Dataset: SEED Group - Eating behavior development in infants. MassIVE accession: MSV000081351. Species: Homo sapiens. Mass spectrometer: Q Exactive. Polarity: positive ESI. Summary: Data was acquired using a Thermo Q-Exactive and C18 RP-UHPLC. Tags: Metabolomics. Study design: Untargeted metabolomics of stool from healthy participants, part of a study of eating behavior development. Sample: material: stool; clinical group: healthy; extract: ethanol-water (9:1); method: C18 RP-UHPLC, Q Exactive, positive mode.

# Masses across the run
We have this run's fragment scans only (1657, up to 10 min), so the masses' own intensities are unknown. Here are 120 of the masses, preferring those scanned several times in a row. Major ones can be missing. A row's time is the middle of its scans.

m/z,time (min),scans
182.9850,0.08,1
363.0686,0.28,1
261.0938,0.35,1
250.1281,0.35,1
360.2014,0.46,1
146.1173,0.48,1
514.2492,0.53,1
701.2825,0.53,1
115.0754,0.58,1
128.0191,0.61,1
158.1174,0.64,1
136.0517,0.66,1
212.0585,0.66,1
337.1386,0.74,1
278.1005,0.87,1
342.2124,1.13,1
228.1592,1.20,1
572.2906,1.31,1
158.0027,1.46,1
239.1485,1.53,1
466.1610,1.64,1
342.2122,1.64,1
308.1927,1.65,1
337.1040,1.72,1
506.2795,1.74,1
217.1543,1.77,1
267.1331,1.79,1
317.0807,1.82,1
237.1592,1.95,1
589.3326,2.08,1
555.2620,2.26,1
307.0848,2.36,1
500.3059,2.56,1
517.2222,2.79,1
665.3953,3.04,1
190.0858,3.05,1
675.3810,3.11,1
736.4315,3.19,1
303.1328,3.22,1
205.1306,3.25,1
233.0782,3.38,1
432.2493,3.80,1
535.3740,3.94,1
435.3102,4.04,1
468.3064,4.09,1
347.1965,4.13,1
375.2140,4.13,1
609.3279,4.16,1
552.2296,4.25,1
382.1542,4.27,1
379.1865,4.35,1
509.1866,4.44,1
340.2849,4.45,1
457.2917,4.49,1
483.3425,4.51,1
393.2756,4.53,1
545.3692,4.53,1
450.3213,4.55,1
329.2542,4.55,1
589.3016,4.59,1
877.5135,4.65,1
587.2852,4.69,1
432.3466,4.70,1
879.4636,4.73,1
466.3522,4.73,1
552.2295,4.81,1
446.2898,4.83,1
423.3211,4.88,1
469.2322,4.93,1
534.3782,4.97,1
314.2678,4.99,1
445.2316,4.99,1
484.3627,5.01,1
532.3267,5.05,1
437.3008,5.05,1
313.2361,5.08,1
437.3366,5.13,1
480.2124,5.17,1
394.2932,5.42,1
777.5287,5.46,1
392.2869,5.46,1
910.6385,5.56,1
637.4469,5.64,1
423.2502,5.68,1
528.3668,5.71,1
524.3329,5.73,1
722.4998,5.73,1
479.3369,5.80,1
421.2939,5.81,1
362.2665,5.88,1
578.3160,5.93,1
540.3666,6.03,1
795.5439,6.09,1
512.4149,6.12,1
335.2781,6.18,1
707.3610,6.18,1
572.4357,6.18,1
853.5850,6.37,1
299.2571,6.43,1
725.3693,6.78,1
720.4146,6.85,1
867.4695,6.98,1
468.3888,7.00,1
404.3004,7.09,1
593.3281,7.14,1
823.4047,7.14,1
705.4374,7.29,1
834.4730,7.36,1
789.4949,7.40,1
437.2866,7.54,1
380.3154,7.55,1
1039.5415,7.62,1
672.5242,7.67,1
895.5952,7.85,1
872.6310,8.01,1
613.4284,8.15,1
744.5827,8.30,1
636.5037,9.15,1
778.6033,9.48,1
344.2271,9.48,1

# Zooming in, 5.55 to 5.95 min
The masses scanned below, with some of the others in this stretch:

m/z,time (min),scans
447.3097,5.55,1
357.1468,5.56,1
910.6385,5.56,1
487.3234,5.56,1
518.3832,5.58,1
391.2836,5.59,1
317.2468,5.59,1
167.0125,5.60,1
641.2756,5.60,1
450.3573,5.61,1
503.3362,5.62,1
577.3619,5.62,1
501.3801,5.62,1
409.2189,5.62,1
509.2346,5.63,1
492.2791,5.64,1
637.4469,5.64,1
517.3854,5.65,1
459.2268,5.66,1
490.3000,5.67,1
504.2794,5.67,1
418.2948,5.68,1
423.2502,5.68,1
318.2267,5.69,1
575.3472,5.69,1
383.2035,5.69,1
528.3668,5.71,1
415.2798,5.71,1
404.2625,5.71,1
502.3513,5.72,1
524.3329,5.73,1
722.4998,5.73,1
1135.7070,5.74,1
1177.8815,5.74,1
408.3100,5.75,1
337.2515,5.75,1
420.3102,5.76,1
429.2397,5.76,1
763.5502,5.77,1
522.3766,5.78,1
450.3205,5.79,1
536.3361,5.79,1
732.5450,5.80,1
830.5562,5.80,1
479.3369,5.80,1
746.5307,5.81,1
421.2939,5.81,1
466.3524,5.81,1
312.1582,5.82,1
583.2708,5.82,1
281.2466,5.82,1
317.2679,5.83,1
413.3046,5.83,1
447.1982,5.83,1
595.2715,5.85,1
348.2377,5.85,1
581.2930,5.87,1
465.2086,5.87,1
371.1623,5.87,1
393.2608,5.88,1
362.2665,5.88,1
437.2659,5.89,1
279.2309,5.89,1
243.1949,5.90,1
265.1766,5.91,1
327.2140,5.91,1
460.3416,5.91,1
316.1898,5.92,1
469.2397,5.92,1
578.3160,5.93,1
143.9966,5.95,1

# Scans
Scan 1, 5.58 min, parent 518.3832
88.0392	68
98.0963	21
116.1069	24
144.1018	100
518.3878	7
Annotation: Best ion formula, uncertain: C31H52NO5+.
Peak formulas, by exact mass: 518.3878 = C31H52NO5+ (precursor); 144.1018 = C7H14NO2+; 116.1069 = C6H14NO+; 98.0963 = C6H12N+; 88.0392 = C3H6NO2+

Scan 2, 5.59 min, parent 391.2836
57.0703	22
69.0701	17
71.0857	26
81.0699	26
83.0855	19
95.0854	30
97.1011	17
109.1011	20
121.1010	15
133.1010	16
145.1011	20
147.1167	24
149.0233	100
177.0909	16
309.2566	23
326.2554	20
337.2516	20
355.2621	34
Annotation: Ion formula C24H39O4+; adduct and structure open.
Peak formulas, by exact mass: 355.2621 = C24H35O2+ (loss of 2 H2O); 337.2516 = C24H33O+ (loss of 3 H2O); 309.2566 = C23H33+; 177.0909 = C11H13O2+; 149.0233 = C8H5O3+; 147.1167 = C11H15+; 145.1011 = C11H13+; 133.1010 = C10H13+; 109.1011 = C8H13+; 97.1011 = C7H13+; 95.0854 = C7H11+; 83.0855 = C6H11+; 81.0699 = C6H9+; 71.0857 = C5H11+; 69.0701 = C5H9+; 57.0703 = C4H9+

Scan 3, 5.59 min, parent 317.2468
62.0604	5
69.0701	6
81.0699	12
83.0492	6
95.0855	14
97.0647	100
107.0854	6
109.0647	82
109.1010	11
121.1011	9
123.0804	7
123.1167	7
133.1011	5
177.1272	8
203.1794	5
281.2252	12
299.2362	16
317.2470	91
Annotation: Tentatively 20-hydroxypregn-4-en-3-one, CC(O)C1CCC2C3CCC4=CC(=O)CCC4(C)C3CCC12C (C21H32O2, [M+H]+). Likely class: Steroids and steroid derivatives.
Possible structures for C21H32O2 [M+H]+ (probability): 20-hydroxypregn-4-en-3-one, CC(O)C1CCC2C3CCC4=CC(=O)CCC4(C)C3CCC12C, p=56%; Calusterone, CC1CC2=CC(=O)CCC2(C)C2CCC3(C)C(CCC3(C)O)C12, p=7%; CC1CC2=CC(=O)CCC2(C)C2CCC3(C)C(O)CCC3C12C, p=4%; something else, p=33%
Peak formulas, by exact mass: 317.2470 = C21H33O2+ (precursor); 299.2362 = C21H31O+ (loss of H2O); 281.2252 = C21H29+ (loss of 2 H2O); 203.1794 = C15H23+; 177.1272 = C12H17O+; 133.1011 = C10H13+; 123.1167 = C9H15+; 123.0804 = C8H11O+; 109.1010 = C8H13+; 109.0647 = C7H9O+; 107.0854 = C8H11+; 97.0647 = C6H9O+; 95.0855 = C7H11+; 83.0492 = C5H7O+; 81.0699 = C6H9+; 69.0701 = C5H9+

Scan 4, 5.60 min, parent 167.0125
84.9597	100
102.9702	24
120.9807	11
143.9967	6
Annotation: Reads as inorganic or metal-containing ion.

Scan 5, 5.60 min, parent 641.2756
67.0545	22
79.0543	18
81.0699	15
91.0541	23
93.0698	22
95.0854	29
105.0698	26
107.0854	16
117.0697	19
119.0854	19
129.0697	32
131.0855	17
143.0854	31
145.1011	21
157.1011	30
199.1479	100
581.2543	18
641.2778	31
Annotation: Precursor loses C2H4O2 to 581.2543. Small ions: 157.1011 C12H13+, 145.1011 C11H13+, 143.0854 C11H11+, 131.0855 C10H11+, 129.0697 C10H9+, 119.0854 C9H11+, 117.0697 C9H9+, 107.0854 C8H11+, 105.0698 C8H9+, 95.0854 C7H11+, 93.0698 C7H9+, 91.0541 C7H7+, 81.0699 C6H9+, 79.0543 C6H7+, 67.0545 C5H7+. Often a marker: 91.0541 (benzyl or tropylium); isomers are possible. Ranked ion formulas (unconfirmed): C26H45N2O16+ 0.45. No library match.

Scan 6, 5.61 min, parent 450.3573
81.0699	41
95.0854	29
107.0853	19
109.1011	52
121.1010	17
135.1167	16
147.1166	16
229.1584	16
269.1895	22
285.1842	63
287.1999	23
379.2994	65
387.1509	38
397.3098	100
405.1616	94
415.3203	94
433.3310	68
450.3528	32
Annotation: Ion C27H48NO4+, likely [M+NH4]+ of C27H44O4; structure open.
Possible structures for C27H44O4 [M+NH4]+ (probability): Calcitetrol, C=C1C(=CC=C2CCCC3(C)C2CCC3C(C)CCC(O)C(C)(C)O)CC(O)CC1O, p=14%; CC(C)=CCCC(CO)C1CCC2C3=CC(O)C4(O)CC(O)CCC4(C)C3CCC21C, p=5%; 2,22-dideoxyecdysone, CC(CCCC(C)(C)O)C1CCC2(O)C3=CC(=O)C4CC(O)CCC4(C)C3CCC12C, p=4%; 1-alpha-25,26-dihydroxy-vitamin D3, C=C1C(=CC=C2CCCC3(C)C2CCC3C(C)CCCC(C)(O)CO)CC(O)CC1O, p=3%; something else, p=74%
Peak formulas, by exact mass: 450.3528 = C27H48NO4+ (precursor); 433.3310 = C27H45O4+ (loss of NH3); 415.3203 = C27H43O3+ (loss of H2O + NH3); 397.3098 = C27H41O2+ (loss of 2 H2O + NH3); 379.2994 = C27H39O+; 229.1584 = C16H21O+; 147.1166 = C11H15+; 135.1167 = C10H15+; 109.1011 = C8H13+; 107.0853 = C8H11+; 95.0854 = C7H11+; 81.0699 = C6H9+

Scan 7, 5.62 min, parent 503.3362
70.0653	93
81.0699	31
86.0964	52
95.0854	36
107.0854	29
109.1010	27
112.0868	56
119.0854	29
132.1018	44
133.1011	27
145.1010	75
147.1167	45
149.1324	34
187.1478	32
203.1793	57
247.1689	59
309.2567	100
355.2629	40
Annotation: Small ions: 149.1324 C11H17+, 147.1167 C11H15+, 145.1010 C11H13+, 133.1011 C10H13+, 132.1018 C6H14NO2+, 119.0854 C9H11+, 112.0868 C5H10N3+, 109.1010 C8H13+, 107.0854 C8H11+, 95.0854 C7H11+, 86.0964 C5H12N+, 81.0699 C6H9+, 70.0653 C4H8N+. Often a marker: 86.0964 (leucine or isoleucine immonium), 70.0653 (proline immonium); isomers are possible. Formula: undetermined. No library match.

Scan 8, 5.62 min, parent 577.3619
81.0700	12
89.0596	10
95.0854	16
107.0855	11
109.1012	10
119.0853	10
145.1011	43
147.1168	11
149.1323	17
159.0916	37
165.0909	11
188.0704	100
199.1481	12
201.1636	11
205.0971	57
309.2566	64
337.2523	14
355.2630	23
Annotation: Ion C35H49N2O5+, likely [M+H]+ of C35H48N2O5; structure open.
Possible structures for C35H48N2O5 [M+H]+ (probability): CC(CCC(=O)NC(Cc1c[nH]c2ccccc12)C(=O)O)C1CCC2C3CCC4CC(O)CCC4(C)C3CC(=O)C12C (in silico), p=16%; CC(CCC(=O)NC(Cc1c[nH]c2ccccc12)C(=O)O)C1CCC2C3C(=O)CC4CC(O)CCC4(C)C3CCC12C, p=10%; something else, p=74%
Peak formulas, by exact mass: 355.2630 = C24H35O2+; 337.2523 = C24H33O+; 309.2566 = C23H33+; 205.0971 = C11H13N2O2+; 201.1636 = C15H21+; 199.1481 = C15H19+; 188.0704 = C11H10NO2+; 165.0909 = C10H13O2+; 159.0916 = C10H11N2+; 149.1323 = C11H17+; 147.1168 = C11H15+; 145.1011 = C11H13+; 119.0853 = C9H11+; 109.1012 = C8H13+; 107.0855 = C8H11+; 95.0854 = C7H11+; 81.0700 = C6H9+

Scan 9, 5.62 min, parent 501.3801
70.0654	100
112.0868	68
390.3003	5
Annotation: Small ions: 112.0868 C5H10N3+, 70.0654 C4H8N+. Often a marker: 70.0654 (proline immonium); isomers are possible. Ranked ion formulas (unconfirmed): C29H49N4O3+ 0.37. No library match. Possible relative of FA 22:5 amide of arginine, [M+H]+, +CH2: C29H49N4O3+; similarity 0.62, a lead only.

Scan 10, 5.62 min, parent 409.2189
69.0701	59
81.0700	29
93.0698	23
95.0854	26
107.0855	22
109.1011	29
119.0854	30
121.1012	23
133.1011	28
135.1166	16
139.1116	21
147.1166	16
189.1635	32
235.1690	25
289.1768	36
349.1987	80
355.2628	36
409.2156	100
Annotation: Precursor loses C2H4O2 to 349.1987. Small ions: 147.1166 C11H15+, 139.1116 C9H15O+, 135.1166 C10H15+, 133.1011 C10H13+, 119.0854 C9H11+, 109.1011 C8H13+, 107.0855 C8H11+, 95.0854 C7H11+, 93.0698 C7H9+, 81.0700 C6H9+, 69.0701 C5H9+. Formula: undetermined. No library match.

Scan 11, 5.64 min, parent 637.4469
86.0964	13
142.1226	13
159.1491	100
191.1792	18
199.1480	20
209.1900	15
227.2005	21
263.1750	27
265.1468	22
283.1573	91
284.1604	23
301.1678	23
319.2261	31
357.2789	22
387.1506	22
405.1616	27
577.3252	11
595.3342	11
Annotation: Small ions: 159.1491 C8H19N2O+, 142.1226 C8H16NO+, 86.0964 C5H12N+. Formula: undetermined. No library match.

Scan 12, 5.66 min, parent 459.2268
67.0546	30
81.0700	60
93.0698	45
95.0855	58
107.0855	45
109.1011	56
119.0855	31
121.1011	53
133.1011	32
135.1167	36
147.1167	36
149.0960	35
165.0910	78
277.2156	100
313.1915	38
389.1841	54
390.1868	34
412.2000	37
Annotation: Small ions: 149.0960 C10H13O+, 147.1167 C11H15+, 135.1167 C10H15+, 133.1011 C10H13+, 119.0855 C9H11+, 109.1011 C8H13+, 107.0855 C8H11+, 95.0855 C7H11+, 93.0698 C7H9+, 81.0700 C6H9+, 67.0546 C5H7+. Formula: undetermined. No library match.

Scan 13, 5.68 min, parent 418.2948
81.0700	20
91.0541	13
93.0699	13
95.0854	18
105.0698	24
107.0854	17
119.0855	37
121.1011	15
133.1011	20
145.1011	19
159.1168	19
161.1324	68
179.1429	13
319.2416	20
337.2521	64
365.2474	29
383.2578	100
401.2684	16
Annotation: Ion formula C25H40NO4+; adduct and structure open.
Peak formulas, by exact mass: 401.2684 = C25H37O4+ (loss of NH3); 383.2578 = C25H35O3+ (loss of H2O + NH3); 365.2474 = C25H33O2+ (loss of 2 H2O + NH3); 337.2521 = C24H33O+; 319.2416 = C24H31+; 179.1429 = C12H19O+; 161.1324 = C12H17+; 159.1168 = C12H15+; 145.1011 = C11H13+; 133.1011 = C10H13+; 119.0855 = C9H11+; 107.0854 = C8H11+; 105.0698 = C8H9+; 95.0854 = C7H11+; 93.0699 = C7H9+; 91.0541 = C7H7+; 81.0700 = C6H9+

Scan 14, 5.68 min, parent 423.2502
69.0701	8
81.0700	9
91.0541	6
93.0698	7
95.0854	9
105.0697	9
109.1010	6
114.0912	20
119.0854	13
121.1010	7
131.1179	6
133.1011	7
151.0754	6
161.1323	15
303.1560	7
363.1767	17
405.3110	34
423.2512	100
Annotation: Small ions: 161.1323 C12H17+, 133.1011 C10H13+, 131.1179 C6H15N2O+, 119.0854 C9H11+, 114.0912 C6H12NO+, 109.1010 C8H13+, 105.0697 C8H9+, 95.0854 C7H11+, 93.0698 C7H9+, 91.0541 C7H7+, 81.0700 C6H9+, 69.0701 C5H9+. Often a marker: 91.0541 (benzyl or tropylium); isomers are possible. Formula: undetermined. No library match.

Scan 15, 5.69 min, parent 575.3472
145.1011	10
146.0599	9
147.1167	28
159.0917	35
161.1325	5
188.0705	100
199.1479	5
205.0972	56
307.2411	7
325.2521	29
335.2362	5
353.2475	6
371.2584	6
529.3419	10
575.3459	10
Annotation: Level 3: related to the [M+H-2H2O]+ ion of Trp-bMCA, CC(CCC(=O)NC(Cc1c[nH]c2ccccc12)C(=O)O)C1CCC2C3C(O)C(O)C4CC(O)CCC4(C)C3CCC12C, with +O (+15.9949 Da). 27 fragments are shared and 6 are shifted. That gives C35H47N2O5+. Most simply an extra oxygen (hydroxylated or oxidized form), position undetermined. The scaffold is a hypothesis.
Peak formulas, by exact mass: 575.3459 = C35H47N2O5+ (precursor); 529.3419 = C34H45N2O3+ (loss of CH2O2); 371.2584 = C24H35O3+; 353.2475 = C24H33O2+; 335.2362 = C24H31O+; 205.0972 = C11H13N2O2+; 199.1479 = C15H19+; 188.0705 = C11H10NO2+; 161.1325 = C12H17+; 159.0917 = C10H11N2+; 147.1167 = C11H15+; 146.0599 = C9H8NO+; 145.1011 = C11H13+

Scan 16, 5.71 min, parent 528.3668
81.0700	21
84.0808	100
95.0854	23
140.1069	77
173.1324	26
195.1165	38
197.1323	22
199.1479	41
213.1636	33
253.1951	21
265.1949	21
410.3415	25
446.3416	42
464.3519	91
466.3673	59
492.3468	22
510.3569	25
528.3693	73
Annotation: Best ion formula, uncertain: C32H50NO5+.
Peak formulas, by exact mass: 528.3693 = C32H50NO5+ (precursor); 510.3569 = C32H48NO4+ (loss of H2O); 492.3468 = C32H46NO3+ (loss of 2 H2O); 466.3673 = C31H48NO2+ (loss of CH2O3); 464.3519 = C31H46NO2+ (loss of CH2O2 + H2O); 446.3416 = C31H44NO+; 410.3415 = C28H44NO+; 265.1949 = C20H25+; 253.1951 = C19H25+; 213.1636 = C16H21+; 199.1479 = C15H19+; 197.1323 = C15H17+; 195.1165 = C15H15+; 173.1324 = C13H17+; 140.1069 = C8H14NO+; 95.0854 = C7H11+; 84.0808 = C5H10N+; 81.0700 = C6H9+

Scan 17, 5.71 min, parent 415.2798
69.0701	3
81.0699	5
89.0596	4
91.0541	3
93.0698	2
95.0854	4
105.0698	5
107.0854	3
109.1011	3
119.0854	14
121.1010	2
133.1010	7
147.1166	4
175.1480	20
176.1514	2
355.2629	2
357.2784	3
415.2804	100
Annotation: Ion C24H40NaO4+, likely [M+Na]+ of C24H40O4; structure open.
Peak formulas, by exact mass: 415.2804 = C24H40NaO4+ (precursor); 357.2784 = C24H37O2+; 355.2629 = C24H35O2+; 175.1480 = C13H19+; 147.1166 = C11H15+; 133.1010 = C10H13+; 119.0854 = C9H11+; 109.1011 = C8H13+; 107.0854 = C8H11+; 105.0698 = C8H9+; 95.0854 = C7H11+; 93.0698 = C7H9+; 91.0541 = C7H7+; 81.0699 = C6H9+; 69.0701 = C5H9+

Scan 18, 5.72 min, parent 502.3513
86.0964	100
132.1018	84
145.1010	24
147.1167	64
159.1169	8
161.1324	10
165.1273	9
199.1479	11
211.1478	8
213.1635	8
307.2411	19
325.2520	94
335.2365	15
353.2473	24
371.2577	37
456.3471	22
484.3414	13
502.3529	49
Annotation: Level 3: related to the [M+H-2H2O]+ ion of Ile/Leu-gMCA, CCC(C)C(NC(=O)CCC(C)C1CCC2C3C(O)C(O)C4CC(O)CCC4(C)C3CCC12C)C(=O)O, with +O (+15.9949 Da). (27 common, 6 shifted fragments) That gives C30H48NO5+. Suggests an extra oxygen (hydroxylated or oxidized form). The formula is firmer than the structure.
Peak formulas, by exact mass: 502.3529 = C30H48NO5+ (precursor); 484.3414 = C30H46NO4+ (loss of H2O); 456.3471 = C29H46NO3+ (loss of CH2O2); 371.2577 = C24H35O3+; 353.2473 = C24H33O2+; 325.2520 = C23H33O+; 307.2411 = C23H31+; 213.1635 = C16H21+; 211.1478 = C16H19+; 199.1479 = C15H19+; 165.1273 = C11H17O+; 161.1324 = C12H17+; 159.1169 = C12H15+; 147.1167 = C11H15+; 145.1010 = C11H13+; 132.1018 = C6H14NO2+; 86.0964 = C5H12N+

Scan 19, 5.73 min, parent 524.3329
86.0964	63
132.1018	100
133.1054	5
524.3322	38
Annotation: Ion formula C30H47NNaO5+; adduct and structure open. Likely class: Steroids and steroid derivatives. Another ion of the same compound would help confirm this.
Peak formulas, by exact mass: 524.3322 = C30H47NNaO5+ (precursor); 132.1018 = C6H14NO2+; 86.0964 = C5H12N+

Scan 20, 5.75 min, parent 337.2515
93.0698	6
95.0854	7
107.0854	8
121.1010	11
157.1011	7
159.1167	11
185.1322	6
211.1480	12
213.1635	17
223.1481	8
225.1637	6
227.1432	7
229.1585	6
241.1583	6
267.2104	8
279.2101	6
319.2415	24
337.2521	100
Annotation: Ion formula C24H33O+; adduct and structure open.
Peak formulas, by exact mass: 337.2521 = C24H33O+ (precursor); 319.2415 = C24H31+ (loss of H2O); 279.2101 = C21H27+ (loss of C3H6O); 267.2104 = C20H27+ (loss of C4H6O); 241.1583 = C17H21O+ (loss of C7H12); 229.1585 = C16H21O+; 227.1432 = C16H19O+; 225.1637 = C17H21+; 223.1481 = C17H19+; 213.1635 = C16H21+; 211.1480 = C16H19+; 185.1322 = C14H17+; 159.1167 = C12H15+; 157.1011 = C12H13+; 107.0854 = C8H11+; 95.0854 = C7H11+; 93.0698 = C7H9+

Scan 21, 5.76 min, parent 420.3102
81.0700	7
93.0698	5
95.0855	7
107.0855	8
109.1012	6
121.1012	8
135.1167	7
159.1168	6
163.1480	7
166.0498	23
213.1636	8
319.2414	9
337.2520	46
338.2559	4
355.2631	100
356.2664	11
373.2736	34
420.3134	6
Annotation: Ion formula C25H42NO4+; adduct and structure open. Likely class: Steroids and steroid derivatives.
Peak formulas, by exact mass: 420.3134 = C25H42NO4+ (precursor); 373.2736 = C24H37O3+ (loss of CH5NO); 355.2631 = C24H35O2+; 337.2520 = C24H33O+; 319.2414 = C24H31+; 213.1636 = C16H21+; 166.0498 = C8H8NO3+; 163.1480 = C12H19+; 159.1168 = C12H15+; 135.1167 = C10H15+; 109.1012 = C8H13+; 107.0855 = C8H11+; 95.0855 = C7H11+; 93.0698 = C7H9+; 81.0700 = C6H9+

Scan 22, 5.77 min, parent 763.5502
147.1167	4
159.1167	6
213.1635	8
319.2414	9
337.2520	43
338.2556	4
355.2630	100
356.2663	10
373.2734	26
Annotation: Ion formula C48H75O7+; adduct and structure open. Another ion of the same compound would help confirm this.
Peak formulas, by exact mass: 373.2734 = C24H37O3+; 355.2630 = C24H35O2+; 337.2520 = C24H33O+; 319.2414 = C24H31+; 213.1635 = C16H21+; 159.1167 = C12H15+; 147.1167 = C11H15+

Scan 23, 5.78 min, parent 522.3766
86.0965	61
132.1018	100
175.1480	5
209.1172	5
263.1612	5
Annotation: Level 4: C30H51NO6 | [M+H]+.
Peak formulas, by exact mass: 209.1172 = C12H17O3+; 175.1480 = C13H19+; 132.1018 = C6H14NO2+; 86.0965 = C5H12N+

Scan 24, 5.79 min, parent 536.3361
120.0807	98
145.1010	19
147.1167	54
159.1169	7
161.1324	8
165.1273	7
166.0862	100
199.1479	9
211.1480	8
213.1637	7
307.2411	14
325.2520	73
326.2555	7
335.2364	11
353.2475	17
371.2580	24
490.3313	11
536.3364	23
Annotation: Level 3: related to the [M+H-2H2O]+ ion of Phe-gMCA, CC(CCC(=O)NC(Cc1ccccc1)C(=O)O)C1CCC2C3C(O)C(O)C4CC(O)CCC4(C)C3CCC12C, with +O (+15.9949 Da). (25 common, 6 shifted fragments) Ion formula C33H46NO5+. Likely change: an extra oxygen (hydroxylated or oxidized form). Treat the relationship as a lead only.
Peak formulas, by exact mass: 536.3364 = C33H46NO5+ (precursor); 490.3313 = C32H44NO3+ (loss of CH2O2); 371.2580 = C24H35O3+; 353.2475 = C24H33O2+; 335.2364 = C24H31O+; 325.2520 = C23H33O+; 307.2411 = C23H31+; 213.1637 = C16H21+; 211.1480 = C16H19+; 199.1479 = C15H19+; 166.0862 = C9H12NO2+; 161.1324 = C12H17+; 159.1169 = C12H15+; 147.1167 = C11H15+; 145.1010 = C11H13+; 120.0807 = C8H10N+

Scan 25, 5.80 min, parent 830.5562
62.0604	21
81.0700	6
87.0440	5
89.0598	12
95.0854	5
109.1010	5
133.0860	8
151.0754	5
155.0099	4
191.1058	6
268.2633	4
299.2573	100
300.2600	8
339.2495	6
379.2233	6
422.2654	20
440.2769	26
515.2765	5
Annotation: Small ions: 133.0860 C6H13O3+, 89.0598 C4H9O2+, 81.0700 C6H9+, 62.0604 C2H8NO+. Formula: undetermined. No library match.

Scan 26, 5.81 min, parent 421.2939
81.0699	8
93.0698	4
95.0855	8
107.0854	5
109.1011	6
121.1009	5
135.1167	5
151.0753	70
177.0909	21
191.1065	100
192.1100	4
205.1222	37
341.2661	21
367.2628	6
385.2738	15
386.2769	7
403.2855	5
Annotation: Ion formula C25H41O5+; adduct and structure open.
Peak formulas, by exact mass: 403.2855 = C25H39O4+ (loss of H2O); 385.2738 = C25H37O3+ (loss of 2 H2O); 367.2628 = C25H35O2+ (loss of 3 H2O); 205.1222 = C13H17O2+; 191.1065 = C12H15O2+; 177.0909 = C11H13O2+; 151.0753 = C9H11O2+; 135.1167 = C10H15+; 109.1011 = C8H13+; 107.0854 = C8H11+; 95.0855 = C7H11+; 93.0698 = C7H9+; 81.0699 = C6H9+

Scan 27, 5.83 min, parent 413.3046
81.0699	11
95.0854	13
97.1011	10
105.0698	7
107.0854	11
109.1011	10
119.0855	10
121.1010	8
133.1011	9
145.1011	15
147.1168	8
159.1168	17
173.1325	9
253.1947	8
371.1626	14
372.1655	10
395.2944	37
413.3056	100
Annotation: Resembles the [M+H-H2O]+ spectrum of 9-acetyl-17-hydroxy-10,14-dimethyl-20-oxahexacyclo[11.9.0.0<2,10>.0<4,9>.0<14, 19>.0<19,21>]docosane (CC(=O)C12CCCCC1CC1C3CC4OC45CC(O)CCC5(C)C3CCC12C, m/z 369.2788); the precursor differs by +C2H4O. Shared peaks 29, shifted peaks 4. That gives C27H41O3+. The link is tentative.
Peak formulas, by exact mass: 413.3056 = C27H41O3+ (precursor); 395.2944 = C27H39O2+ (loss of H2O); 173.1325 = C13H17+; 159.1168 = C12H15+; 147.1168 = C11H15+; 145.1011 = C11H13+; 133.1011 = C10H13+; 119.0855 = C9H11+; 109.1011 = C8H13+; 107.0854 = C8H11+; 105.0698 = C8H9+; 95.0854 = C7H11+; 81.0699 = C6H9+

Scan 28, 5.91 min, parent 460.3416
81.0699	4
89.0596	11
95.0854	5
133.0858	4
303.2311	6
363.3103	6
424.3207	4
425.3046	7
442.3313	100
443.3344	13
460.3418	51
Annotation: Ion formula C28H46NO4+; adduct and structure open.
Peak formulas, by exact mass: 460.3418 = C28H46NO4+ (precursor); 442.3313 = C28H44NO3+ (loss of H2O); 425.3046 = C28H41O3+ (loss of H2O + NH3); 424.3207 = C28H42NO2+ (loss of 2 H2O); 303.2311 = C20H31O2+; 95.0854 = C7H11+; 81.0699 = C6H9+

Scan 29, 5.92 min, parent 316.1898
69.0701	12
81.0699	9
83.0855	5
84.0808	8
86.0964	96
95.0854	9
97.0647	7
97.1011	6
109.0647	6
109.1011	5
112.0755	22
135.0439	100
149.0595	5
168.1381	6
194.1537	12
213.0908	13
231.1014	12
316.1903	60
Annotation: Formula C19H25NO3, ion [M+H]+. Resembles piperettine (O=C(CCCCC=Cc1ccc2c(c1)OCO2)N1CCCCC1) but not peak for peak; possibly an isomer. (Organoheterocyclic compounds > Benzodioxoles).
Peak formulas, by exact mass: 316.1903 = C19H26NO3+ (precursor); 231.1014 = C14H15O3+ (loss of C5H11N); 213.0908 = C14H13O2+; 194.1537 = C12H20NO+; 135.0439 = C8H7O2+; 112.0755 = C6H10NO+; 86.0964 = C5H12N+; 84.0808 = C5H10N+; 81.0699 = C6H9+

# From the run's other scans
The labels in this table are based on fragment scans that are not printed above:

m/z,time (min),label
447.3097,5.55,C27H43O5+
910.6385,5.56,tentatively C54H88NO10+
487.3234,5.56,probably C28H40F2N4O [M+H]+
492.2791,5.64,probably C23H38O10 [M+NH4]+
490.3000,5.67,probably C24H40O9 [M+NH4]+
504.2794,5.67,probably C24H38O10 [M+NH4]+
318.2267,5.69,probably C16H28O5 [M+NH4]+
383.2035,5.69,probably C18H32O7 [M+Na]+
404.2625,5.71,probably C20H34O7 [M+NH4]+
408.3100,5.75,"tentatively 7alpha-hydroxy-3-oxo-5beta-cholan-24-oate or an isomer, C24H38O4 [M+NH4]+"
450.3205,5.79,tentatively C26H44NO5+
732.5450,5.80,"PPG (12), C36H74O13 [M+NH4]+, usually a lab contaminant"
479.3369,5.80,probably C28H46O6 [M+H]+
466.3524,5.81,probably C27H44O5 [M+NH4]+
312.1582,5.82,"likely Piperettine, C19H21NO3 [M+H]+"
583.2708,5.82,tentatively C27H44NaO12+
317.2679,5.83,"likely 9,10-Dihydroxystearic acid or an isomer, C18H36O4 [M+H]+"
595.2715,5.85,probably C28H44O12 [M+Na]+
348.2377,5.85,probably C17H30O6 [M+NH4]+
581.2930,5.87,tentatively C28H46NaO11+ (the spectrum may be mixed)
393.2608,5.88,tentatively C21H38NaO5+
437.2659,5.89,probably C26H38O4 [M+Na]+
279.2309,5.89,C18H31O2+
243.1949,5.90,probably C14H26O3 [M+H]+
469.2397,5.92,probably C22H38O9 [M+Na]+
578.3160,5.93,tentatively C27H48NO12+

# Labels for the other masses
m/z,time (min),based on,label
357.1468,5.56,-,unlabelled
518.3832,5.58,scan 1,tentatively C31H52NO5+
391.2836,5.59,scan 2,C24H39O4+
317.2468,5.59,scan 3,"tentatively 20-hydroxypregn-4-en-3-one, C21H32O2 [M+H]+"
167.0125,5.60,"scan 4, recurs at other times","probably an inorganic or metal-containing ion (perhaps background, or a peak's tail)"
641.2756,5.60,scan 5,unlabelled
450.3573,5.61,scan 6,probably C27H44O4 [M+NH4]+
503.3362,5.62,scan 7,unlabelled
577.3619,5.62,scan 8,probably C35H48N2O5 [M+H]+
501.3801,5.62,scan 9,unlabelled
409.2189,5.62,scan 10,unlabelled
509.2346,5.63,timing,probably [M+Na]+ of the molecule that gives 504.2794 (C24H38O10)
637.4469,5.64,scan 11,unlabelled
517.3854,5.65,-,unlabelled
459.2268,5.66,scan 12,unlabelled
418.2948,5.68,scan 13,C25H40NO4+
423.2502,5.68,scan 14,unlabelled
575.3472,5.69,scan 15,C35H47N2O5+
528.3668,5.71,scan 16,tentatively C32H50NO5+
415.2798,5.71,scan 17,probably C24H40O4 [M+Na]+
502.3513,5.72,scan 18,C30H48NO5+
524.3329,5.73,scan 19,probably C30H47NNaO5+
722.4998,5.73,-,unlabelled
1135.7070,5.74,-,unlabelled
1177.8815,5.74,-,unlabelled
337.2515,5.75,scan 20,C24H33O+
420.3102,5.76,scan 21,C25H42NO4+
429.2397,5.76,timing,probably [M+K]+ of the molecule that gives 408.3100 (tentatively 7alpha-hydroxy-3-oxo-5beta-cholan-24-oate or an isomer)
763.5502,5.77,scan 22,probably C48H75O7+
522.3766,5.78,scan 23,probably C30H51NO6 [M+H]+
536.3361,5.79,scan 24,C33H46NO5+
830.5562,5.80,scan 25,unlabelled
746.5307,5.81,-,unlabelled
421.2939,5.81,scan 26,C25H41O5+
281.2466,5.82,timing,"probably [M+H-2H2O]+ of the molecule that gives 317.2679 (likely 9,10-Dihydroxystearic acid or an isomer)"
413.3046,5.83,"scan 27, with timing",probably [M+H-2H2O]+ of the molecule that gives 466.3524 (C27H44O5)
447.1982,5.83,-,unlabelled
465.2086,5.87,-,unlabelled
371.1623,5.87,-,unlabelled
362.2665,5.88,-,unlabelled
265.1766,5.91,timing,probably [M+Na]+ of the molecule that gives 243.1949 (C14H26O3)
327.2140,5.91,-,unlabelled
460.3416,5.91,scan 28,C28H46NO4+
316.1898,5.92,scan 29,"tentatively piperettine or an isomer, C19H25NO3 [M+H]+"
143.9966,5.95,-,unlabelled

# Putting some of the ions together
- At 5.67 min, 2 masses probably come from one molecule, C24H38O10: 504.2794 [M+NH4]+ and 509.2346 [M+Na]+.
- At 5.75 min, 2 masses probably come from one molecule, tentatively 7alpha-hydroxy-3-oxo-5beta-cholan-24-oate or an isomer (C24H38O4): 408.3100 [M+NH4]+ and 429.2397 [M+K]+.
- At 5.81 min, 2 masses probably come from one molecule, C27H44O5: 466.3524 [M+NH4]+ and 413.3046 [M+H-2H2O]+.
- At 5.83 min, 2 masses probably come from one molecule, likely 9,10-Dihydroxystearic acid or an isomer (C18H36O4): 317.2679 [M+H]+ and 281.2466 [M+H-2H2O]+.
- At 5.90 min, 2 masses probably come from one molecule, C14H26O3: 243.1949 [M+H]+ and 265.1766 [M+Na]+.